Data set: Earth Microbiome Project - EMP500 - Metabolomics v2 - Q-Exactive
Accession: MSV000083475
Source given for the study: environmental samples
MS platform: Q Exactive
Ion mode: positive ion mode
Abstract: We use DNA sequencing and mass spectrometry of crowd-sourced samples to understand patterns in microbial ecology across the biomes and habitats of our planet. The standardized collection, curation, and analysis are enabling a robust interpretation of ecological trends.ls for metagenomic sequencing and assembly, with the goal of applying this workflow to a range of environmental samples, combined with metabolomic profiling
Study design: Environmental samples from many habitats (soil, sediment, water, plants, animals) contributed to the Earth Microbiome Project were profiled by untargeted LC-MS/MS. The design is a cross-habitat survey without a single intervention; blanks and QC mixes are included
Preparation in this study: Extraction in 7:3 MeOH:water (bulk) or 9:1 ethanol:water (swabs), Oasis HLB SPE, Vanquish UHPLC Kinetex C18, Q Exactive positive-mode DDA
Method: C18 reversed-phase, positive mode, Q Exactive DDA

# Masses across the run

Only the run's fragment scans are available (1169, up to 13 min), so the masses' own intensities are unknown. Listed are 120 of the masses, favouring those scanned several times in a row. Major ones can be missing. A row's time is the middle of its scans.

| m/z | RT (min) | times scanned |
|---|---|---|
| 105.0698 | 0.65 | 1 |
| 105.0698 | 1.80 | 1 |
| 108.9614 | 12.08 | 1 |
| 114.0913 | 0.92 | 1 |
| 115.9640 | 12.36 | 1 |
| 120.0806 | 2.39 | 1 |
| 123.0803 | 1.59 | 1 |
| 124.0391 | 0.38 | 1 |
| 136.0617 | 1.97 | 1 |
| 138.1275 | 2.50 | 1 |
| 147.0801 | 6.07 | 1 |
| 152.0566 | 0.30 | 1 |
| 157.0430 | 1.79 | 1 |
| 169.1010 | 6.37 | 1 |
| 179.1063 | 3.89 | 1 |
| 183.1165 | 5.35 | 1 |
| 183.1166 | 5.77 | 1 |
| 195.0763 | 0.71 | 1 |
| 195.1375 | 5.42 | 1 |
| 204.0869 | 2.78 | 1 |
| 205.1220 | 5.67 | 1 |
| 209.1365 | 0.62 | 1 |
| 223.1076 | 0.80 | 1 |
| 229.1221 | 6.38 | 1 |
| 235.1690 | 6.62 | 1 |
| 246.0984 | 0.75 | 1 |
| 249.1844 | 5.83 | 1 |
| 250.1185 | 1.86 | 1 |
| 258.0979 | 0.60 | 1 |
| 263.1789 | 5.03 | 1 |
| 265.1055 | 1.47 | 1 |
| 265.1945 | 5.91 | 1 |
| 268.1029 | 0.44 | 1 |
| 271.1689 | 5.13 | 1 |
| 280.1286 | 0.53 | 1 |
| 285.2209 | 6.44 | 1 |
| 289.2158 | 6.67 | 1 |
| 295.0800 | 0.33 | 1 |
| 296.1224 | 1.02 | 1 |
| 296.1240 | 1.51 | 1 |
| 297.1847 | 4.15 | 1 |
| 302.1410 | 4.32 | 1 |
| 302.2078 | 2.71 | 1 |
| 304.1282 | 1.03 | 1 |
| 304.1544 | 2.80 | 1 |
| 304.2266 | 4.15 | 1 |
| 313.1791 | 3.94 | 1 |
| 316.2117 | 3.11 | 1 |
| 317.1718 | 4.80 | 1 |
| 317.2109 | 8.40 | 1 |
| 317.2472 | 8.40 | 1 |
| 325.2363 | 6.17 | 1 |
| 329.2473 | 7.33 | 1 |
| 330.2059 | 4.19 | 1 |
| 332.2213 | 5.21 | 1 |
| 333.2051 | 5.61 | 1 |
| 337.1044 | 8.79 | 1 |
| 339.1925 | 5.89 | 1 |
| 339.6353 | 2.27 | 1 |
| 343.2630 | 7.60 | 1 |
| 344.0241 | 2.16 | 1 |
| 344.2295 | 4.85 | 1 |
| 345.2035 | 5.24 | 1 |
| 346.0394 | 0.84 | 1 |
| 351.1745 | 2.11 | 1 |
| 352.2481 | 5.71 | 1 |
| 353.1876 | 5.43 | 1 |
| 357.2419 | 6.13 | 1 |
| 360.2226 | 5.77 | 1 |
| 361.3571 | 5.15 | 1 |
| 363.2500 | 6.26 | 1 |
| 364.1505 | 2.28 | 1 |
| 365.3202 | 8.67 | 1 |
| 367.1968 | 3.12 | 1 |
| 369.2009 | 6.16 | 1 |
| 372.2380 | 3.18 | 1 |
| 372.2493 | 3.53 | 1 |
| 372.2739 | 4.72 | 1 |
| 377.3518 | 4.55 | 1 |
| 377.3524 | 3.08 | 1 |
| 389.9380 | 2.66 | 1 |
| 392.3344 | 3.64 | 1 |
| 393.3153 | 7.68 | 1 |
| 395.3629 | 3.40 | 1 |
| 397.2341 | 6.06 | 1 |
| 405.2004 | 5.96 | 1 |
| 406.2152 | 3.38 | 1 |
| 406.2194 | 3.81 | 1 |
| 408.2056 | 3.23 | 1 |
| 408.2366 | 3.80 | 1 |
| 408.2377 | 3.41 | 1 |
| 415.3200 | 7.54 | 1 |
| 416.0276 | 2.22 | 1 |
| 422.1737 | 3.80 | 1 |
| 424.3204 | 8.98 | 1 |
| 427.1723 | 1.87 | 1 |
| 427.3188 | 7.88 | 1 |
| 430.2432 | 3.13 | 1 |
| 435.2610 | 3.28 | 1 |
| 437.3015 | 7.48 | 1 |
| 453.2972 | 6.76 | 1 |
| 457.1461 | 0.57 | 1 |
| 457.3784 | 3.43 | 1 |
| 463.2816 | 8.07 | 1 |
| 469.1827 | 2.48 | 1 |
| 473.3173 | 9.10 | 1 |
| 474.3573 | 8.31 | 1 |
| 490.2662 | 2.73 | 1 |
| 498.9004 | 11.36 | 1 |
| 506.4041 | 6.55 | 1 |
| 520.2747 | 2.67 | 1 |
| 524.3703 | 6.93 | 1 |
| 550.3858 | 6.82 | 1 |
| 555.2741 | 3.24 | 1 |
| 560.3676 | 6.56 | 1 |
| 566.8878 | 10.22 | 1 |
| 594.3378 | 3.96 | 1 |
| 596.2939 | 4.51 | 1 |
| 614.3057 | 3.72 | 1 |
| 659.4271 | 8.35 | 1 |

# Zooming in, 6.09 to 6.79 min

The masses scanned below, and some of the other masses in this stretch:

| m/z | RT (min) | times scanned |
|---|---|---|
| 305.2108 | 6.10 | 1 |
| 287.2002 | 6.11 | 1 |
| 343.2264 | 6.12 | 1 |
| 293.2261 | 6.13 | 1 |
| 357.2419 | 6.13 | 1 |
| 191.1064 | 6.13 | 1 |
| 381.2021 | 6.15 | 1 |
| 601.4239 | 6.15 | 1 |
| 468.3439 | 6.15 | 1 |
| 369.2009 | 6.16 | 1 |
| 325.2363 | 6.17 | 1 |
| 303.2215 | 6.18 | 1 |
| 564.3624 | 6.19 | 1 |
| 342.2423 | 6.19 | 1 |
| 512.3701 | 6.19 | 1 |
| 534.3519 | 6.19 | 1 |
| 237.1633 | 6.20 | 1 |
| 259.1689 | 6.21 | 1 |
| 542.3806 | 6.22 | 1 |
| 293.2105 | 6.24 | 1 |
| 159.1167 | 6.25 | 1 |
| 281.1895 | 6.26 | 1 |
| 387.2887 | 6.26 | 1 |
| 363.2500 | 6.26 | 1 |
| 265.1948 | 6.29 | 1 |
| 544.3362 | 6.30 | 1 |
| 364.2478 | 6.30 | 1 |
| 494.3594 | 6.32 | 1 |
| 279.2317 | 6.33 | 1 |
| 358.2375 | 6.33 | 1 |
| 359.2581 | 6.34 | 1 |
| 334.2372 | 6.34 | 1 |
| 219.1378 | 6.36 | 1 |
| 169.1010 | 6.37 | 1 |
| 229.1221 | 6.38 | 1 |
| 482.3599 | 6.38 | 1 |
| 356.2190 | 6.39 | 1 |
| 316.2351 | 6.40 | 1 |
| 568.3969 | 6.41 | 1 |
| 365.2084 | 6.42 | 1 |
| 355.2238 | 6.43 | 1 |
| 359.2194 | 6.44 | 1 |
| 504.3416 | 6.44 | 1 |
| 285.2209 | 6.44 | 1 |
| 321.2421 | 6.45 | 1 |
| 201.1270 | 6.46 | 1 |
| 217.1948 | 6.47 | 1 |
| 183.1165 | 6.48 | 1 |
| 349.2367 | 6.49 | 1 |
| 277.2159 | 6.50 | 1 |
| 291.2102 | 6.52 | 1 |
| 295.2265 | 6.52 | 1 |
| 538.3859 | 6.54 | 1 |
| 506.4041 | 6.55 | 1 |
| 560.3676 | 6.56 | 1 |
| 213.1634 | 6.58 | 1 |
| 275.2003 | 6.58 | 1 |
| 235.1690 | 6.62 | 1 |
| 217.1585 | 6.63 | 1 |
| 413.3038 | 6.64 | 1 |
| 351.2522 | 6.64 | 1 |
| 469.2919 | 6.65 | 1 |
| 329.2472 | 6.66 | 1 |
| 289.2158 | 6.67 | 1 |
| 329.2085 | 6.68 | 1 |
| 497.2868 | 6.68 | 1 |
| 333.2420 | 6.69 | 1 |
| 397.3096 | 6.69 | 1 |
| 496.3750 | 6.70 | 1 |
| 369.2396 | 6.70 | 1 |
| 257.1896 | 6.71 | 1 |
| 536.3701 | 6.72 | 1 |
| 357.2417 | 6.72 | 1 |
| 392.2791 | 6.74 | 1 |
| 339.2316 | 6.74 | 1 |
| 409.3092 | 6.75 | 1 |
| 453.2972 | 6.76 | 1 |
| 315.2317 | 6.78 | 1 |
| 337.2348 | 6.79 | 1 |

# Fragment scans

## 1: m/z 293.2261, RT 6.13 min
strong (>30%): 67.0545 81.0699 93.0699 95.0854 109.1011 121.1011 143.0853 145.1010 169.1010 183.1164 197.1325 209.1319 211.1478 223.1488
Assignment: The ion is C22H29+.
Fragment ions:
- 67.0545 C5H7+
- 81.0699 C6H9+
- 93.0699 C7H9+
- 95.0854 C7H11+
- 109.1011 C8H13+
- 121.1011 C9H13+
- 143.0853 C11H11+
- 145.1010 C11H13+
- 169.1010 C13H13+
- 183.1164 C14H15+
- 197.1325 C15H17+
- 209.1319 C16H17+
- 211.1478 C16H19+
- 223.1488 C17H19+

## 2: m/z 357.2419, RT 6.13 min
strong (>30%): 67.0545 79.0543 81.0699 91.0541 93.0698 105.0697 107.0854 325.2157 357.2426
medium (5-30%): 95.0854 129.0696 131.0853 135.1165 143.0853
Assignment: The ion is C23H33O3+.
Fragment ions:
- 67.0545 C5H7+
- 79.0543 C6H7+
- 81.0699 C6H9+
- 91.0541 C7H7+
- 93.0698 C7H9+
- 95.0854 C7H11+
- 105.0697 C8H9+
- 107.0854 C8H11+
- 129.0696 C10H9+
- 131.0853 C10H11+
- 135.1165 C10H15+
- 143.0853 C11H11+
- 325.2157 C22H29O2+
- 357.2426 precursor

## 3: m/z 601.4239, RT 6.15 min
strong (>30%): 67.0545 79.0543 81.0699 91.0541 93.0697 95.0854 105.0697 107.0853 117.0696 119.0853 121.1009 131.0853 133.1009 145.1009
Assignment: The ion is C40H57O4+.
Fragment ions:
- 67.0545 C5H7+
- 79.0543 C6H7+
- 81.0699 C6H9+
- 91.0541 C7H7+
- 93.0697 C7H9+
- 95.0854 C7H11+
- 105.0697 C8H9+
- 107.0853 C8H11+
- 117.0696 C9H9+
- 119.0853 C9H11+
- 121.1009 C9H13+
- 131.0853 C10H11+
- 133.1009 C10H13+
- 145.1009 C11H13+

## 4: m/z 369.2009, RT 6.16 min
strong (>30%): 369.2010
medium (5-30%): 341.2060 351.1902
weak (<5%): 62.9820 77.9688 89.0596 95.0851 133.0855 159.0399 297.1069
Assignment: Ion C18H29N2O6+; neutral C18H28N2O6, RDBE 6; structure open.
Fragment ions:
- 89.0596 C4H9O2+
- 341.2060 C17H29N2O5+
- 351.1902 C18H27N2O5+
- 369.2010 precursor

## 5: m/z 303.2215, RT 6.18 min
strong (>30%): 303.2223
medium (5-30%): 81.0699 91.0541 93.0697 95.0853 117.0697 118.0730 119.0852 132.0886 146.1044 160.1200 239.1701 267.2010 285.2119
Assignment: Losses from the precursor: H2O to 285.2119, 2 H2O to 267.2010. Fragments with one fitting formula: 95.0853 C7H11+, 93.0697 C7H9+, 91.0541 C7H7+, 81.0699 C6H9+. Possible markers: 91.0541 (benzyl or tropylium). No confident formula. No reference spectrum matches.

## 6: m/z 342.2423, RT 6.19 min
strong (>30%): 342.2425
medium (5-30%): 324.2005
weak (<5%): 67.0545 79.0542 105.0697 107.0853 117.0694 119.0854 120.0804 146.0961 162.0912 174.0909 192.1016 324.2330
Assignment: The ion is C22H32NO2+.
Fragment ions:
- 67.0545 C5H7+
- 79.0542 C6H7+
- 105.0697 C8H9+
- 107.0853 C8H11+
- 117.0694 C9H9+
- 119.0854 C9H11+
- 120.0804 C8H10N+
- 146.0961 C10H12N+
- 162.0912 C10H12NO+
- 174.0909 C11H12NO+
- 192.1016 C11H14NO2+
- 342.2425 precursor

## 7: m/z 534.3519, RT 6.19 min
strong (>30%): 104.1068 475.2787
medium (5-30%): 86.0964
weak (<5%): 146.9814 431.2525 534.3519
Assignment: C25H54NNaO7P+; most likely C25H54NO7P as [M+Na]+. No structure assigned. Class: Glycerophospholipids.
Fragment ions:
- 86.0964 C5H12N+
- 104.1068 C5H14NO+
- 475.2787 C22H45NaO7P+
- 534.3519 precursor

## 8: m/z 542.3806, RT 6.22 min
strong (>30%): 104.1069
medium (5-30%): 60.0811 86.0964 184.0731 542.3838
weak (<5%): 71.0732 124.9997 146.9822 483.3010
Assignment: C26H57NO8P+; most likely C26H56NO8P as [M+H]+. No structure assigned. Class: Glycerophospholipids.
Fragment ions:
- 60.0811 C3H10N+
- 86.0964 C5H12N+
- 104.1069 C5H14NO+
- 184.0731 C5H15NO4P+
- 542.3838 precursor

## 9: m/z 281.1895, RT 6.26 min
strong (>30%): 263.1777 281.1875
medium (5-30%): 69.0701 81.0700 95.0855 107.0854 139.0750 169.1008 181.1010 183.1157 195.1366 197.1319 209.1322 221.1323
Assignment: Losses from the precursor: H2O to 263.1777. Fragments with one fitting formula: 169.1008 C13H13+, 107.0854 C8H11+, 95.0855 C7H11+, 81.0700 C6H9+, 69.0701 C5H9+. No confident formula. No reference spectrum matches.

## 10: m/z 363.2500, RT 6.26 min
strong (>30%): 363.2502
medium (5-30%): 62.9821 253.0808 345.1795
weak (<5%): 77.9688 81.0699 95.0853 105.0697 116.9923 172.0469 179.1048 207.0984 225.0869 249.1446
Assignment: Tentative composition C20H36NaO4+. This scan alone may not settle the call.

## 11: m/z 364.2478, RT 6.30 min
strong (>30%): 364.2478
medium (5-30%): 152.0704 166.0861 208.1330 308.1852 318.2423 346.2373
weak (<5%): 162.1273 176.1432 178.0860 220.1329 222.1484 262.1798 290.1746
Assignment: The ion is C21H34NO4+.
Fragment ions:
- 152.0704 C8H10NO2+
- 162.1273 C11H16N+
- 166.0861 C9H12NO2+
- 176.1432 C12H18N+
- 178.0860 C10H12NO2+
- 208.1330 C12H18NO2+
- 220.1329 C13H18NO2+
- 222.1484 C13H20NO2+
- 262.1798 C16H24NO2+
- 290.1746 C17H24NO3+
- 308.1852 C17H26NO4+
- 318.2423 C20H32NO2+
- 346.2373 C21H32NO3+
- 364.2478 precursor

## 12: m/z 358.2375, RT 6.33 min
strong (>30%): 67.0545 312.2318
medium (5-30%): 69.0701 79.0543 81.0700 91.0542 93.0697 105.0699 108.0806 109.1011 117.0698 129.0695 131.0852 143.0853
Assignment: The ion is C22H32NO3+.
Fragment ions:
- 67.0545 C5H7+
- 69.0701 C5H9+
- 79.0543 C6H7+
- 81.0700 C6H9+
- 91.0542 C7H7+
- 93.0697 C7H9+
- 105.0699 C8H9+
- 108.0806 C7H10N+
- 109.1011 C8H13+
- 117.0698 C9H9+
- 129.0695 C10H9+
- 131.0852 C10H11+
- 143.0853 C11H11+
- 312.2318 C21H30NO+

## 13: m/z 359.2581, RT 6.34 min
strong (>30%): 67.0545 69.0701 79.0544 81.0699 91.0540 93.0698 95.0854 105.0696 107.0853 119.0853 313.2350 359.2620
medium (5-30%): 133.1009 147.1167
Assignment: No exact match. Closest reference: 7-ethenyl-1,4a,7-trimethyl-6-oxo-2,3,4,8,8a,9,10,10a-octahydrophenanthrene-1-carboxylic acid, C=CC1(C)CC2CCC3C(C)(C(=O)O)CCCC3(C)C2=CC1=O ([M+H]+ 317.2111), shifted by +42.0470 (+C3H6). (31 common, 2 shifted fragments) Ion C23H35O3+, neutral C23H34O3. Treat the relationship as a lead only.
Fragment ions:
- 67.0545 C5H7+
- 69.0701 C5H9+
- 79.0544 C6H7+
- 81.0699 C6H9+
- 91.0540 C7H7+
- 93.0698 C7H9+
- 95.0854 C7H11+
- 105.0696 C8H9+
- 107.0853 C8H11+
- 119.0853 C9H11+
- 133.1009 C10H13+
- 147.1167 C11H15+

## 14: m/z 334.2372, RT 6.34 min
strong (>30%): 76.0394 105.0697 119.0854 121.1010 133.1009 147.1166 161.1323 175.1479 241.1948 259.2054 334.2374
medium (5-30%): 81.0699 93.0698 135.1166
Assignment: Tentatively the lipid FA 18:4 amide of glycine (C20H31NO3, [M+H]+).
Fragment ions:
- 76.0394 C2H6NO2+
- 81.0699 C6H9+
- 93.0698 C7H9+
- 105.0697 C8H9+
- 119.0854 C9H11+
- 121.1010 C9H13+
- 133.1009 C10H13+
- 135.1166 C10H15+
- 147.1166 C11H15+
- 161.1323 C12H17+
- 175.1479 C13H19+
- 241.1948 C18H25+
- 259.2054 C18H27O+
- 334.2374 precursor

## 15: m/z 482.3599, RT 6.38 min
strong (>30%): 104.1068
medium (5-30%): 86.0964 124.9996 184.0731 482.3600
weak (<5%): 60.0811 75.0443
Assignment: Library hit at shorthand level: LPC O-16:0 | C24H52NO6P | [M+H]+. (ether lysophosphatidylcholine).
Fragment ions:
- 60.0811 C3H10N+
- 75.0443 C3H7O2+
- 86.0964 C5H12N+
- 104.1068 C5H14NO+
- 124.9996 C2H6O4P+
- 184.0731 C5H15NO4P+
- 482.3600 precursor

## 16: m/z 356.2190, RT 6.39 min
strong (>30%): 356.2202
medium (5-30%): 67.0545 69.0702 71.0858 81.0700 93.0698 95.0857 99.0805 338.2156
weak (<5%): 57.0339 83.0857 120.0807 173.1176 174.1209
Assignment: Appears at about the same time as scan 14, and together they fit one molecule, C20H31NO3, as [M+H]+ there and [M+Na]+ here. So this ion is probably C20H31NNaO3+.
Fragment ions:
- 57.0339 C3H5O+
- 67.0545 C5H7+
- 69.0702 C5H9+
- 71.0858 C5H11+
- 81.0700 C6H9+
- 83.0857 C6H11+
- 93.0698 C7H9+
- 95.0857 C7H11+
- 99.0805 C6H11O+
- 120.0807 C8H10N+
- 173.1176 C9H17O3+
- 356.2202 precursor

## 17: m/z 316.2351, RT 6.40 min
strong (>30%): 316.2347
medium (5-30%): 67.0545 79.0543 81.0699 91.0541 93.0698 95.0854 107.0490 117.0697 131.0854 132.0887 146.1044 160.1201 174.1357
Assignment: Tentatively the lipid FA 20:5;O methyl ester (C21H32O3, [M+H-H2O]+). The selected precursor is its M+1 isotope peak.

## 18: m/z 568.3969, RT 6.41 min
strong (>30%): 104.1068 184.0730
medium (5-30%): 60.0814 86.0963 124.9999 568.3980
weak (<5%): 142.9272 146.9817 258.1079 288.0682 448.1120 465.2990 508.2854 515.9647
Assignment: Tentatively the lipid LPC 20:0;O (C28H58NO8P, [M+H]+).
Fragment ions:
- 60.0814 C3H10N+
- 86.0963 C5H12N+
- 104.1068 C5H14NO+
- 124.9999 C2H6O4P+
- 184.0730 C5H15NO4P+
- 568.3980 precursor

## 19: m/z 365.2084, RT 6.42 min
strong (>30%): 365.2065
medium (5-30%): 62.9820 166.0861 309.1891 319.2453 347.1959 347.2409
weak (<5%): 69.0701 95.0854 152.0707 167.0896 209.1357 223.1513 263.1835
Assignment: Tentative composition C22H30NaO3+. This scan alone may not settle the call.

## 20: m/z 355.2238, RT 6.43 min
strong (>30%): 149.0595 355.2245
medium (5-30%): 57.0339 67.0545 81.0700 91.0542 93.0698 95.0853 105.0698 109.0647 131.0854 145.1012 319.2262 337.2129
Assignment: Tentative composition C21H32NaO3+.
Fragment ions:
- 57.0339 C3H5O+
- 67.0545 C5H7+
- 81.0700 C6H9+
- 91.0542 C7H7+
- 93.0698 C7H9+
- 95.0853 C7H11+
- 105.0698 C8H9+
- 109.0647 C7H9O+
- 131.0854 C10H11+
- 145.1012 C11H13+
- 149.0595 C9H9O2+
- 319.2262 C20H31O3+
- 337.2129 C21H30NaO2+
- 355.2245 precursor
Structure candidates for C21H32O3 [M+Na]+, most likely first:
- Alfaxalone, CC(=O)C1CCC2C3CCC4CC(O)CCC4(C)C3C(=O)CC12C 11%
- 17alpha-hydroxypregnenolone, CC(=O)C1(O)CCC2C3CC=C4CC(O)CCC4(C)C3CCC21C 8%
- not listed 81%

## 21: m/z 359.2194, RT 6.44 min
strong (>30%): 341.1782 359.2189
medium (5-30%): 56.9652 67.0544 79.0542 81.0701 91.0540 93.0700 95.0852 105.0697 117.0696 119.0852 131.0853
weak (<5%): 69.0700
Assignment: Fragments with one fitting formula: 131.0853 C10H11+, 119.0852 C9H11+, 117.0696 C9H9+, 105.0697 C8H9+, 95.0852 C7H11+, 93.0700 C7H9+, 91.0540 C7H7+, 81.0701 C6H9+, 79.0542 C6H7+, 67.0544 C5H7+. No confident formula. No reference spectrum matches.

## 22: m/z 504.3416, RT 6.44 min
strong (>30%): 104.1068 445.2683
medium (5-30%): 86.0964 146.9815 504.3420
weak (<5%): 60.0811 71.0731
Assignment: Appears at about the same time as scan 15, and the two masses fit one molecule, C24H52NO6P, as [M+H]+ there and [M+Na]+ here. Tentatively the lipid LPC O-16:0 (C24H52NO6P, [M+Na]+).
Fragment ions:
- 86.0964 C5H12N+
- 104.1068 C5H14NO+
- 146.9815 C2H5NaO4P+
- 445.2683 C21H43NaO6P+
- 504.3420 precursor

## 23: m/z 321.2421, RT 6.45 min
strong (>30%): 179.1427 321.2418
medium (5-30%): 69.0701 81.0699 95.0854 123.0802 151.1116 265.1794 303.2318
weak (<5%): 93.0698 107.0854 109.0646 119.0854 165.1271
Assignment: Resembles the [M+H]+ spectrum of FA 18:3 (m/z 279.2319); the precursor differs by +C2H2O. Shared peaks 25, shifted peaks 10. Formula C20H32O3, [M+H]+. The link is tentative.
Fragment ions:
- 69.0701 C5H9+
- 81.0699 C6H9+
- 93.0698 C7H9+
- 95.0854 C7H11+
- 107.0854 C8H11+
- 109.0646 C7H9O+
- 119.0854 C9H11+
- 123.0802 C8H11O+
- 151.1116 C10H15O+
- 165.1271 C11H17O+
- 179.1427 C12H19O+
- 265.1794 C16H25O3+
- 303.2318 C20H31O2+
- 321.2418 precursor

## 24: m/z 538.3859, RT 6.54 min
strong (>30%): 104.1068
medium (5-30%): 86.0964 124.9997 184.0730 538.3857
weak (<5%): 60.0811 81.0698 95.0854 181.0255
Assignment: C27H57NO7P+; most likely C27H56NO7P as [M+H]+. No structure assigned. Class: Glycerophospholipids.
Fragment ions:
- 60.0811 C3H10N+
- 86.0964 C5H12N+
- 104.1068 C5H14NO+
- 124.9997 C2H6O4P+
- 184.0730 C5H15NO4P+
- 538.3857 precursor

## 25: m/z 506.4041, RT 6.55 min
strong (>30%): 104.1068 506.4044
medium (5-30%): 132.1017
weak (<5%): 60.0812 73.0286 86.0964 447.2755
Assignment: Level 4: C27H56NO7+.

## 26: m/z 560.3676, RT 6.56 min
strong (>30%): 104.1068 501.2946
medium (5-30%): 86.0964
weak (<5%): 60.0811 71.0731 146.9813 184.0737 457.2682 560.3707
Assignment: Elutes with scan 24, and the two masses fit one molecule, C27H56NO7P, as [M+H]+ there and [M+Na]+ here. Probably LPC 19:0, C27H56NO7P, as [M+Na]+.
Fragment ions:
- 86.0964 C5H12N+
- 104.1068 C5H14NO+
- 501.2946 C24H47NaO7P+
- 560.3707 precursor

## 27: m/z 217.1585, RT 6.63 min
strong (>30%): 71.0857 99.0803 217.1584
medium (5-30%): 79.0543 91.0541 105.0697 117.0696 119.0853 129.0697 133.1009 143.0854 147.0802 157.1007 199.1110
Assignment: The ion is C15H21O+.
Fragment ions:
- 71.0857 C5H11+
- 79.0543 C6H7+
- 91.0541 C7H7+
- 99.0803 C6H11O+
- 105.0697 C8H9+
- 117.0696 C9H9+
- 119.0853 C9H11+
- 129.0697 C10H9+
- 133.1009 C10H13+
- 143.0854 C11H11+
- 147.0802 C10H11O+
- 157.1007 C12H13+
- 217.1584 precursor

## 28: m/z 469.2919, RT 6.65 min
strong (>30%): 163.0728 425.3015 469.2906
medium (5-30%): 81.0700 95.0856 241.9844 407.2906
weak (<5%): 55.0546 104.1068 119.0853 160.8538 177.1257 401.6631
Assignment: C27H42NaO5+; most likely C27H42O5 as [M+Na]+. No structure assigned.
Fragment ions:
- 55.0546 C4H7+
- 81.0700 C6H9+
- 95.0856 C7H11+
- 119.0853 C9H11+
- 163.0728 C8H12NaO2+
- 177.1257 C10H18NaO+
- 407.2906 C26H40NaO2+
- 425.3015 C26H42NaO3+
- 469.2906 precursor

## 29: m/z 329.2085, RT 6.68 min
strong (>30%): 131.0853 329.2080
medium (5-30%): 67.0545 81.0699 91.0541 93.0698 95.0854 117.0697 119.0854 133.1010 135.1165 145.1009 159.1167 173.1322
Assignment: C19H30NaO3+; most likely C19H30O3 as [M+Na]+. No structure assigned.
Fragment ions:
- 67.0545 C5H7+
- 81.0699 C6H9+
- 91.0541 C7H7+
- 93.0698 C7H9+
- 95.0854 C7H11+
- 117.0697 C9H9+
- 119.0854 C9H11+
- 131.0853 C10H11+
- 133.1010 C10H13+
- 135.1165 C10H15+
- 145.1009 C11H13+
- 159.1167 C12H15+
- 173.1322 C13H17+
- 329.2080 precursor
Structure candidates for C19H30O3 [M+Na]+, most likely first:
- CC12CC(O)C3C(CCC4CC(O)CCC43C)C1CCC2=O 11%
- 3beta,7alpha-dihydroxy-5alpha-androstan-17-one, CC12CCC3C(C(O)CC4CC(O)CCC43C)C1CCC2=O 11%
- not listed 78%

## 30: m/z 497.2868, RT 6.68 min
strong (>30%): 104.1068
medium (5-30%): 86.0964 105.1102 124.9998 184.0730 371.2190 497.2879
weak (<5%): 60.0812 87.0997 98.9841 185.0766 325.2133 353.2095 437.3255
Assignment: Fragments with one fitting formula: 104.1068 C5H14NO+, 86.0964 C5H12N+. Possible markers: 104.1068 (choline). No confident formula. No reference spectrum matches.

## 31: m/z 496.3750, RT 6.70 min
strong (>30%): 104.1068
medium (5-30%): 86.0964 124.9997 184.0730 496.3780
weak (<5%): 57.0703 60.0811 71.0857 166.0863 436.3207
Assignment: Probably LPC O-17:0, C25H54NO6P, as [M+H]+.
Fragment ions:
- 60.0811 C3H10N+
- 86.0964 C5H12N+
- 104.1068 C5H14NO+
- 124.9997 C2H6O4P+
- 184.0730 C5H15NO4P+
- 496.3780 precursor

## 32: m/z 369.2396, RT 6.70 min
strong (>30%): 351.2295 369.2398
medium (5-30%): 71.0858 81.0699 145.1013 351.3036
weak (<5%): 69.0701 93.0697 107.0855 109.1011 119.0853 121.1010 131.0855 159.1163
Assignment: C22H34NaO3+; most likely C22H34O3 as [M+Na]+. No structure assigned.
Fragment ions:
- 69.0701 C5H9+
- 71.0858 C5H11+
- 81.0699 C6H9+
- 93.0697 C7H9+
- 107.0855 C8H11+
- 109.1011 C8H13+
- 119.0853 C9H11+
- 121.1010 C9H13+
- 131.0855 C10H11+
- 145.1013 C11H13+
- 159.1163 C12H15+
- 351.2295 C22H32NaO2+
- 369.2398 precursor

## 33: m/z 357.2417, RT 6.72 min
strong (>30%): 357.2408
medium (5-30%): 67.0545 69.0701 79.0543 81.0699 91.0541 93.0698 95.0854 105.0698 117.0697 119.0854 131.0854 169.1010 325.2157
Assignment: The ion is C23H33O3+.
Fragment ions:
- 67.0545 C5H7+
- 69.0701 C5H9+
- 79.0543 C6H7+
- 81.0699 C6H9+
- 91.0541 C7H7+
- 93.0698 C7H9+
- 95.0854 C7H11+
- 105.0698 C8H9+
- 117.0697 C9H9+
- 119.0854 C9H11+
- 131.0854 C10H11+
- 169.1010 C13H13+
- 325.2157 C22H29O2+
- 357.2408 precursor

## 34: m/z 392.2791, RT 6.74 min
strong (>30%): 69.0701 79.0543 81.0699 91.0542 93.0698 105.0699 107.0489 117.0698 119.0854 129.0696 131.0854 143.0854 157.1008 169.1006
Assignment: C23H38NO4+; most likely C23H34O4 as [M+NH4]+. No structure assigned.
Fragment ions:
- 69.0701 C5H9+
- 79.0543 C6H7+
- 81.0699 C6H9+
- 91.0542 C7H7+
- 93.0698 C7H9+
- 105.0699 C8H9+
- 107.0489 C7H7O+
- 117.0698 C9H9+
- 119.0854 C9H11+
- 129.0696 C10H9+
- 131.0854 C10H11+
- 143.0854 C11H11+
- 157.1008 C12H13+
- 169.1006 C13H13+

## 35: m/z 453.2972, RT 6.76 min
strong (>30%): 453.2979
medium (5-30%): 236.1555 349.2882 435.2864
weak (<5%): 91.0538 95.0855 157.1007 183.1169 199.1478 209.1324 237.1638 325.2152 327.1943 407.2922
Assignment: The ion is C27H42NaO4+. Another ion of the same compound would help confirm this.
Fragment ions:
- 91.0538 C7H7+
- 95.0855 C7H11+
- 157.1007 C12H13+
- 183.1169 C14H15+
- 199.1478 C15H19+
- 209.1324 C16H17+
- 236.1555 C18H20+•
- 237.1638 C18H21+
- 325.2152 C22H29O2+
- 327.1943 C21H27O3+
- 349.2882 C26H37+
- 407.2922 C26H40NaO2+
- 435.2864 C27H40NaO3+
- 453.2979 precursor

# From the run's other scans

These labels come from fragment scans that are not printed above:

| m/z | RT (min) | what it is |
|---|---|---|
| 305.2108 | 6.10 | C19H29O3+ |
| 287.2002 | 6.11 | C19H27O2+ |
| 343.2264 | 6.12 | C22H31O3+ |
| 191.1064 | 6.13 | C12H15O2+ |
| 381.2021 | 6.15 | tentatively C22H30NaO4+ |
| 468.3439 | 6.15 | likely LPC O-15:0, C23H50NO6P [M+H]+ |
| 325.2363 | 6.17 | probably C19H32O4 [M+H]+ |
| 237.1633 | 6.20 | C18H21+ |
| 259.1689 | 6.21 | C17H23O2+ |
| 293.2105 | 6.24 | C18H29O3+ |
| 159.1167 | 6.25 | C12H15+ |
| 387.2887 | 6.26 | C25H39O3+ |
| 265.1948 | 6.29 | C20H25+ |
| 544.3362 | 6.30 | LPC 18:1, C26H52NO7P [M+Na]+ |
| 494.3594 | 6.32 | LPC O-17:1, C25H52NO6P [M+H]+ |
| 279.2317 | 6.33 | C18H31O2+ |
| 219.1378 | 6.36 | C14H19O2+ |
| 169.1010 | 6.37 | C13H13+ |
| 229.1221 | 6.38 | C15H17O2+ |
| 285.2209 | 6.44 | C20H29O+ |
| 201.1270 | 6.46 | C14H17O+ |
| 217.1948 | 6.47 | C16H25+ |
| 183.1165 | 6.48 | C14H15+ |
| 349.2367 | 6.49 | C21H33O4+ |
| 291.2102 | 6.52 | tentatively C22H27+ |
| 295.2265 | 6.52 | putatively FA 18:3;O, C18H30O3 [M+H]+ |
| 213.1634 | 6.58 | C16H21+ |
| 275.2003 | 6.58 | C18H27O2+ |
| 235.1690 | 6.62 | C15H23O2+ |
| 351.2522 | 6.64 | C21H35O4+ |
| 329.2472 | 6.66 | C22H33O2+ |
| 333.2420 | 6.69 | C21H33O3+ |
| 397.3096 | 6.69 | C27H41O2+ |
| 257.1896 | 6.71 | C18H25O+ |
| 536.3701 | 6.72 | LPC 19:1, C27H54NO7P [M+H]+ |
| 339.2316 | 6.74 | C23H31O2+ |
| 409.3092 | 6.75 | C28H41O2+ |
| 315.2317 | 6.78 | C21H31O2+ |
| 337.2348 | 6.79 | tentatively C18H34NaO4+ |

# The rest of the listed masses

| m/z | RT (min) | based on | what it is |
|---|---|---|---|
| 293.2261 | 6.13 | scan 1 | C22H29+ |
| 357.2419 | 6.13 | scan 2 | C23H33O3+ |
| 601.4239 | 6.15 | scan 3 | C40H57O4+ |
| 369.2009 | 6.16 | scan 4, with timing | C18H29N2O6+, though it may just be [M+2Na-H]+ of the molecule that gives 325.2363 (C19H32O4) |
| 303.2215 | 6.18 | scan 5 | unknown |
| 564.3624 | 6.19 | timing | probably [M+Na]+ of the molecule that gives 542.3806 (C26H56NO8P) |
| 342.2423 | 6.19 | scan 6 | C22H32NO2+ |
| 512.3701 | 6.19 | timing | probably [M+H]+ of the molecule that gives 534.3519 (C25H54NO7P) |
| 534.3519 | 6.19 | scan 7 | probably C25H54NO7P [M+Na]+ |
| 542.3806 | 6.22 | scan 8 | probably C26H56NO8P [M+H]+ |
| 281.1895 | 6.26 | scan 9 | unknown |
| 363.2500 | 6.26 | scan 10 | tentatively C20H36NaO4+ |
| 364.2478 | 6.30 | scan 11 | C21H34NO4+ |
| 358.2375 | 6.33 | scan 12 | C22H32NO3+ |
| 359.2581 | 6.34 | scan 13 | probably C23H34O3 [M+H]+ |
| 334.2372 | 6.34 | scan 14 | tentatively FA 18:4 amide of glycine, C20H31NO3 [M+H]+ |
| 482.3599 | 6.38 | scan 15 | putatively LPC O-16:0, C24H52NO6P [M+H]+ |
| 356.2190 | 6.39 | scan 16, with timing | probably [M+Na]+ of the molecule that gives 334.2372 (tentatively FA 18:4 amide of glycine) |
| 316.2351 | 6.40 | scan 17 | perhaps an isotope peak of C21H31O2+ |
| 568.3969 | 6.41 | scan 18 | tentatively LPC 20:0;O, C28H58NO8P [M+H]+ |
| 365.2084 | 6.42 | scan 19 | tentatively C22H30NaO3+ |
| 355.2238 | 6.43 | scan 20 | tentatively C21H32NaO3+ |
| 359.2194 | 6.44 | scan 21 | unknown |
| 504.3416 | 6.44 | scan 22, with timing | probably [M+Na]+ of the molecule that gives 482.3599 (putatively LPC O-16:0) |
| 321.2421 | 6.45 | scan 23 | probably C20H32O3 [M+H]+ |
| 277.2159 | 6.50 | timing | probably [M+H-H2O]+ of the molecule that gives 295.2265 (putatively FA 18:3;O) |
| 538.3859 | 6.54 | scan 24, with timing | probably [M+H]+ of the molecule that gives 560.3676 (likely LPC 19:0) |
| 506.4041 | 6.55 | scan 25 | C27H56NO7+ |
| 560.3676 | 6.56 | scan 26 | likely LPC 19:0, C27H56NO7P [M+Na]+ |
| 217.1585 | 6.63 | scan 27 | C15H21O+ |
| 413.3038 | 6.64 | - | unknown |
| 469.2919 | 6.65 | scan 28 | probably C27H42O5 [M+Na]+ |
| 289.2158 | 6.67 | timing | probably [M+H-H2O]+ of the molecule that gives 329.2085 (C19H30O3) |
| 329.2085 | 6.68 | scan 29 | probably C19H30O3 [M+Na]+ |
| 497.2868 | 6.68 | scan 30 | unknown |
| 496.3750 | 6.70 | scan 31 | likely LPC O-17:0, C25H54NO6P [M+H]+ |
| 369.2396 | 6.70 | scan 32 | probably C22H34O3 [M+Na]+ |
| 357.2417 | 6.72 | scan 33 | C23H33O3+ |
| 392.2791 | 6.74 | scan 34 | probably C23H34O4 [M+NH4]+ |
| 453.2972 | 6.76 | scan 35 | probably C27H42NaO4+ |

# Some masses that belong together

- At 6.19 min, 2 masses probably come from one molecule, C25H54NO7P: 534.3519 [M+Na]+ and 512.3701 [M+H]+.
- At 6.22 min, 2 masses probably come from one molecule, C26H56NO8P: 542.3806 [M+H]+ and 564.3624 [M+Na]+.
- At 6.34 min, 2 masses probably come from one molecule, tentatively FA 18:4 amide of glycine (C20H31NO3): 334.2372 [M+H]+ and 356.2190 [M+Na]+.
- At 6.38 min, 2 masses probably come from one molecule, putatively LPC O-16:0 (C24H52NO6P): 482.3599 [M+H]+ and 504.3416 [M+Na]+.
- At 6.52 min, 2 masses probably come from one molecule, putatively FA 18:3;O (C18H30O3): 295.2265 [M+H]+ and 277.2159 [M+H-H2O]+.
- At 6.56 min, 2 masses probably come from one molecule, likely LPC 19:0 (C27H56NO7P): 560.3676 [M+Na]+ and 538.3859 [M+H]+.
- At 6.68 min, 2 masses probably come from one molecule, C19H30O3: 329.2085 [M+Na]+ and 289.2158 [M+H-H2O]+.